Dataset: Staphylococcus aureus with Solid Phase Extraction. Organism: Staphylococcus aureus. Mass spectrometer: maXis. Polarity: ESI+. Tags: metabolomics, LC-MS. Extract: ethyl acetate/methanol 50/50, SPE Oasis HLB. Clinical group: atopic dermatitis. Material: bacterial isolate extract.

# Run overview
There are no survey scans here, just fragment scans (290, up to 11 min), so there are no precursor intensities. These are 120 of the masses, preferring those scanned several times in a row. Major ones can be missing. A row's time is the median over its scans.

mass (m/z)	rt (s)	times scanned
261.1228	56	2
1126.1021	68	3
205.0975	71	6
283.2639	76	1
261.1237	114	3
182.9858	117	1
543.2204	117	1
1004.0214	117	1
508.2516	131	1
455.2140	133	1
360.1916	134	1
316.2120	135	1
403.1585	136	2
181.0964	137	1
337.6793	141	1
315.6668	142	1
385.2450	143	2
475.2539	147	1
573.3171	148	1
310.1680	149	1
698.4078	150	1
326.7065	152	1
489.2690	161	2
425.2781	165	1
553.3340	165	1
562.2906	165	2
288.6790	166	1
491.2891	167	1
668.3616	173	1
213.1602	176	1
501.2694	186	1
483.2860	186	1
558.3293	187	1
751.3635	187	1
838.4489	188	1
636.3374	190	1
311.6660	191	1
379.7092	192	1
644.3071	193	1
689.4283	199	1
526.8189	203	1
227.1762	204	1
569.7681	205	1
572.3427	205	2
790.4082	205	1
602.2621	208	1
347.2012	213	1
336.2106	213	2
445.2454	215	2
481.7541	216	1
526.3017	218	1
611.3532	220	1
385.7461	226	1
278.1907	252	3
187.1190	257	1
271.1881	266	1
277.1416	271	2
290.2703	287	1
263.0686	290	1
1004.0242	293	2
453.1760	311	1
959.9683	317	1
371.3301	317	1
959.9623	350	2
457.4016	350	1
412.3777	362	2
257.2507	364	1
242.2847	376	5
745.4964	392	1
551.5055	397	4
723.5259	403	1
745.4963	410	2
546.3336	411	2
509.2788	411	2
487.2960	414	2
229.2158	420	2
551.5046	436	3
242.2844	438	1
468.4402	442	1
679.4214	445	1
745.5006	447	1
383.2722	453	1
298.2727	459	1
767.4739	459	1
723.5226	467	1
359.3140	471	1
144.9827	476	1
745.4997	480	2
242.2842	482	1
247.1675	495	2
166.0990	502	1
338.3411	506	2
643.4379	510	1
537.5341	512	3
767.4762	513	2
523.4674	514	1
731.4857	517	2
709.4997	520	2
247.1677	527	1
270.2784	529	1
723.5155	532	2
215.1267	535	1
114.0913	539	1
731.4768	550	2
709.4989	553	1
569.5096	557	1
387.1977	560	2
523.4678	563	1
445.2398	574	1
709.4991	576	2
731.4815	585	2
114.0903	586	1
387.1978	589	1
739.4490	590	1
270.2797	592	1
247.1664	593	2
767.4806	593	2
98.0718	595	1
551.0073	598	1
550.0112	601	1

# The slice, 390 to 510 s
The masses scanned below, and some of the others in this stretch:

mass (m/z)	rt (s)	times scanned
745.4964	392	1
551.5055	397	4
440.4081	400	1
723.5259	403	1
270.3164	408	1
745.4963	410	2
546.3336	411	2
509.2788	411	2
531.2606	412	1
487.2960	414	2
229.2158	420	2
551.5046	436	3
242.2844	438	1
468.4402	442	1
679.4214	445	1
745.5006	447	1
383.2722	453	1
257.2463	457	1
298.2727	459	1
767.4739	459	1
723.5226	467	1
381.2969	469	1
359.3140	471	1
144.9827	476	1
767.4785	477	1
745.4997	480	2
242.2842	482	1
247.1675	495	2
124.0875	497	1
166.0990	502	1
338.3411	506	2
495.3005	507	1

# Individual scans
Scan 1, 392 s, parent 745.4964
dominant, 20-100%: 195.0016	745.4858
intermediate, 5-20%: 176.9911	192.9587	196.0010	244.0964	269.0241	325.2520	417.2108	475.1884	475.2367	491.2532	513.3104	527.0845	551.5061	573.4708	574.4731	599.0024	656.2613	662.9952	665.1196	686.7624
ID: C38H75NaO10P+; most likely C38H75O10P as [M+Na]+. No structure assigned.
Fragment ions:
  176.9911 C3H7NaO5P+
  195.0016 C3H9NaO6P+
  475.2367 C21H41NaO8P+
  551.5061 C35H67O4+ loss of C3H8NaO6P

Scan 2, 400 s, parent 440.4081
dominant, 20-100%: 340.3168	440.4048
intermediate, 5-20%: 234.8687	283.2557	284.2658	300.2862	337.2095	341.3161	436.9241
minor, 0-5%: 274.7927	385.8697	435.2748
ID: Best ion formula, uncertain: C27H54NO3+. This scan alone may not settle the call.

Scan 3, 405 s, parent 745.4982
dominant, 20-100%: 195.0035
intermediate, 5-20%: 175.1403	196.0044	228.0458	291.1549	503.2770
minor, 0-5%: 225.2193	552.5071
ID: C38H75NaO10P+; most likely C38H75O10P as [M+Na]+. No structure assigned. Likely class: Glycerophospholipids.
Fragment ions:
  225.2193 C15H29O+

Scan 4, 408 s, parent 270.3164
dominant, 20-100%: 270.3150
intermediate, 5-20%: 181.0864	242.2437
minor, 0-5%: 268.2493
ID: Best ion formula, uncertain: C18H40N+.

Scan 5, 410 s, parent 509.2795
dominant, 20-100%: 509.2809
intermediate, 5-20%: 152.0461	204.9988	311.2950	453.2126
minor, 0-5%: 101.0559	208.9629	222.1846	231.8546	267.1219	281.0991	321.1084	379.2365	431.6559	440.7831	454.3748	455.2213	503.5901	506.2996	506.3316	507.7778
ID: Best ion formula, uncertain: C29H43NaO4P+. This ion alone may not settle the call.

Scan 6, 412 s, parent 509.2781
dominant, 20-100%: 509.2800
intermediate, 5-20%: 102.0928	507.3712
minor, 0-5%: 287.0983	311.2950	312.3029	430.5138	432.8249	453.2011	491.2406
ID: Best ion formula, uncertain: C29H43NaO4P+. This ion alone may not settle the call.

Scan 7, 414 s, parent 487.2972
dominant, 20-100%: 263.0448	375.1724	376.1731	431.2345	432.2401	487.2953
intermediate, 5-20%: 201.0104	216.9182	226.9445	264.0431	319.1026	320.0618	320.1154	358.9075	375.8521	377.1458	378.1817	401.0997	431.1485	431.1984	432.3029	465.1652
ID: [M+H]+ of C29H43O4P; best candidate, uncertain: CC(C)(C)c1cc2c(c(C(C)(C)C)c1)OP(=O)(O)Oc1c(cc(C(C)(C)C)cc1C(C)(C)C)C2.
Ranked candidates for C29H43O4P [M+H]+:
  CC(C)(C)c1cc2c(c(C(C)(C)C)c1)OP(=O)(O)Oc1c(cc(C(C)(C)C)cc1C(C)(C)C)C2 (0.54)
  COP1(=O)Oc2c(cc(C(C)(C)C)cc2C(C)(C)C)-c2cc(C(C)(C)C)cc(C(C)(C)C)c2O1 (0.03)
  CC(C)(C)c1cc(C(C)(C)C)c2cc1Cc1cc(c(C(C)(C)C)cc1C(C)(C)C)OP(=O)(O)O2 (0.03)
  none of these (0.40)
Fragment ions:
  263.0448 C13H12O4P+
  375.1724 C21H28O4P+ loss of C8H16
  431.2345 C25H36O4P+ loss of C4H8
  487.2953 C29H44O4P+ precursor

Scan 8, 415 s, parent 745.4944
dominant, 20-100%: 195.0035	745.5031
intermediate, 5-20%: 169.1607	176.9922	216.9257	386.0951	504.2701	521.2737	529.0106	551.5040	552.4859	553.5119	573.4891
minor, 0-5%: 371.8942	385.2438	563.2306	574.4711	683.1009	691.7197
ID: Best ion formula, uncertain: C38H75NaO10P+.

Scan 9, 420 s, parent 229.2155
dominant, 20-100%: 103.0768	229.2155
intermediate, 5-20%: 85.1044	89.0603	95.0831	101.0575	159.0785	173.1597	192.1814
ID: C14H29O2+; most likely C14H28O2 as [M+H]+. No structure assigned. Likely class: Fatty Acyls.
Ranked candidates for C14H28O2 [M+H]+:
  Ethyl dodecanoate, CCCCCCCCCCCC(=O)OCC (0.22)
  Myristic acid, CCCCCCCCCCCCCC(=O)O (0.14)
  none of these (0.64)
Fragment ions:
  101.0575 C5H9O2+ loss of C9H20
  103.0768 C5H11O2+ loss of C9H18
  229.2155 C14H29O2+ precursor

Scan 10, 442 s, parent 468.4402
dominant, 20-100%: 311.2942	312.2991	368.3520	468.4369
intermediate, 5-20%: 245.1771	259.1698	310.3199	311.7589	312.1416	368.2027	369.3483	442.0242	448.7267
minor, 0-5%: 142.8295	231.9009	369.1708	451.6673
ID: Best ion formula, uncertain: C29H58NO3+.
Fragment ions:
  311.2942 C20H39O2+ loss of C9H19NO
  368.3520 C23H46NO2+ loss of C6H12O
  369.3483 C27H45+
  468.4369 C29H58NO3+ precursor

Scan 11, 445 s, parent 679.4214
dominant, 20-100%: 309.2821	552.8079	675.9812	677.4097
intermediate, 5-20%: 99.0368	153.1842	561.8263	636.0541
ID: Best ion formula, uncertain: C39H60NaO8+. This ion alone may not settle the call.

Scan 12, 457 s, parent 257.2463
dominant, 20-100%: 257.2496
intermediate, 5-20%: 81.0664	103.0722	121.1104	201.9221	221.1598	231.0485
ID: Ion formula C16H33O2+; adduct and structure open. This scan alone may not settle the call.

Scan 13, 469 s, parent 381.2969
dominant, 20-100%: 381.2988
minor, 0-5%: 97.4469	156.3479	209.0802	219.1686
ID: Best ion formula, uncertain: C21H42NaO4+. This ion alone may not settle the call.

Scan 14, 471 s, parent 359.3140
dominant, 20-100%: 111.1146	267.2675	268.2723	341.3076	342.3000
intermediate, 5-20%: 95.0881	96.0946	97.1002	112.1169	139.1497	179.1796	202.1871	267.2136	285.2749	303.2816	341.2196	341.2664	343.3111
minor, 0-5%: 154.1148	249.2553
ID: Likely the lipid MG 18:0 (C21H42O4, [M+H]+).
Fragment ions:
  97.1002 C7H13+
  111.1146 C8H15+
  179.1796 C13H23+
  249.2553 C18H33+
  267.2675 C18H35O+ loss of C3H8O3
  285.2749 C18H37O2+ loss of C3H6O2
  341.3076 C21H41O3+ loss of H2O

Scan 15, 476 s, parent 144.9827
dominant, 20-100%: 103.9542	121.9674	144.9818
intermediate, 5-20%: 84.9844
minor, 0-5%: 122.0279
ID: Ion formula C5H2N2NaS+; adduct and structure open. Much of the strong signal is not assigned to this ion.

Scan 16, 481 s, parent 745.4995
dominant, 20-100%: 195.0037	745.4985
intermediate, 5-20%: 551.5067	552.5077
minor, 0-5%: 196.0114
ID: C38H75NaO10P+; most likely C38H75O10P as [M+Na]+. No structure assigned. Likely class: Glycerophospholipids.
Fragment ions:
  551.5067 C35H67O4+ loss of C3H8NaO6P
  745.4985 C38H75NaO10P+ precursor

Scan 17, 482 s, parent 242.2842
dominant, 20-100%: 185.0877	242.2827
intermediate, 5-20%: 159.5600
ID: Ion formula C16H36N+; adduct and structure open. This scan alone may not settle the call.

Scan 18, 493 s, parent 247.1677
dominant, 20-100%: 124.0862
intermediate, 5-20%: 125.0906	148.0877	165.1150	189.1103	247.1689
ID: Best ion formula, uncertain: C16H23O2+.

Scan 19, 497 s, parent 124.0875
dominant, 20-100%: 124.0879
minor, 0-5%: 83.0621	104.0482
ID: Best ion formula, uncertain: C6H10N3+. This scan alone may not settle the call.

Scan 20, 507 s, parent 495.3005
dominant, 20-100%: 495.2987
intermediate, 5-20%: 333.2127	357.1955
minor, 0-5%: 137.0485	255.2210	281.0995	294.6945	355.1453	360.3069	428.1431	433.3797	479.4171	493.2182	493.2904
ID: Ion formula C29H45NaO3P+; adduct and structure open. This ion alone may not settle the call.

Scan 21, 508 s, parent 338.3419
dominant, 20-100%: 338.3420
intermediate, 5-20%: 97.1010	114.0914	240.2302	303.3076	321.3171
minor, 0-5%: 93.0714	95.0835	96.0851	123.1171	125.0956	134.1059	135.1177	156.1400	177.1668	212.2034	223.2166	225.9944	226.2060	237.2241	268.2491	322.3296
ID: Likely the lipid FA 22:1 amide (C22H43NO, [M+H]+).

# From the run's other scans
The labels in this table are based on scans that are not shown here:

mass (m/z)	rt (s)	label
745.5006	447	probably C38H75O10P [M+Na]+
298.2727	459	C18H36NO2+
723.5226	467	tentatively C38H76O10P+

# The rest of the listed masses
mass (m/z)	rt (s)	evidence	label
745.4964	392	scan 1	probably C38H75O10P [M+Na]+
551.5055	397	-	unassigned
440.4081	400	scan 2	tentatively C27H54NO3+
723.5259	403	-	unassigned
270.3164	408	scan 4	tentatively C18H40N+
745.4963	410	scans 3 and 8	probably C38H75O10P [M+Na]+
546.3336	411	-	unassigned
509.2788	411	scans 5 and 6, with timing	probably [M+Na]+ of the molecule that gives 487.2960 (C29H43O4P), usually a lab contaminant
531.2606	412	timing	probably [M+2Na-H]+ of the molecule that gives 487.2960 (C29H43O4P), usually a lab contaminant
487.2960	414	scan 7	tentatively CC(C)(C)c1cc2c(c(C(C)(C)C)c1)OP(=O)(O)Oc1c(cc(C(C)(C)C)cc1C(C)(C)C)C2, C29H43O4P [M+H]+, usually a lab contaminant
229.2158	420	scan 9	probably C14H28O2 [M+H]+
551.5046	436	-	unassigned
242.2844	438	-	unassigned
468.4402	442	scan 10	tentatively C29H58NO3+
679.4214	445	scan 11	tentatively C39H60NaO8+
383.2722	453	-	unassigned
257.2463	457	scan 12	probably C16H33O2+
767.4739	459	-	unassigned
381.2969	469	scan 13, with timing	probably [M+Na]+ of the molecule that gives 359.3140 (likely MG 18:0)
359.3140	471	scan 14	likely MG 18:0, C21H42O4 [M+H]+
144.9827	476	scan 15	probably C5H2N2NaS+ (the spectrum may be mixed)
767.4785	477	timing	probably [M+2Na-H]+ of the molecule that gives 745.4997 (C38H75O10P)
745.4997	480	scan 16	probably C38H75O10P [M+Na]+
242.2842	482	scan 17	probably C16H36N+
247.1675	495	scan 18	tentatively C16H23O2+
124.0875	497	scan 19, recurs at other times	tentatively C6H10N3+ (perhaps background, or a peak's tail)
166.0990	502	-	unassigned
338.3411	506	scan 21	likely FA 22:1 amide, C22H43NO [M+H]+, usually a lab contaminant
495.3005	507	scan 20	probably C29H45NaO3P+

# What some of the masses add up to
- At 414 s, 3 masses probably come from one molecule, tentatively CC(C)(C)c1cc2c(c(C(C)(C)C)c1)OP(=O)(O)Oc1c(cc(C(C)(C)C)cc1C(C)(C)C)C2 (C29H43O4P), usually a lab contaminant: 487.2960 [M+H]+, 509.2788 [M+Na]+ and 531.2606 [M+2Na-H]+.
- At 471 s, 2 masses probably come from one molecule, likely MG 18:0 (C21H42O4): 359.3140 [M+H]+ and 381.2969 [M+Na]+.
- At 480 s, 2 masses probably come from one molecule, C38H75O10P: 745.4997 [M+Na]+ and 767.4785 [M+2Na-H]+.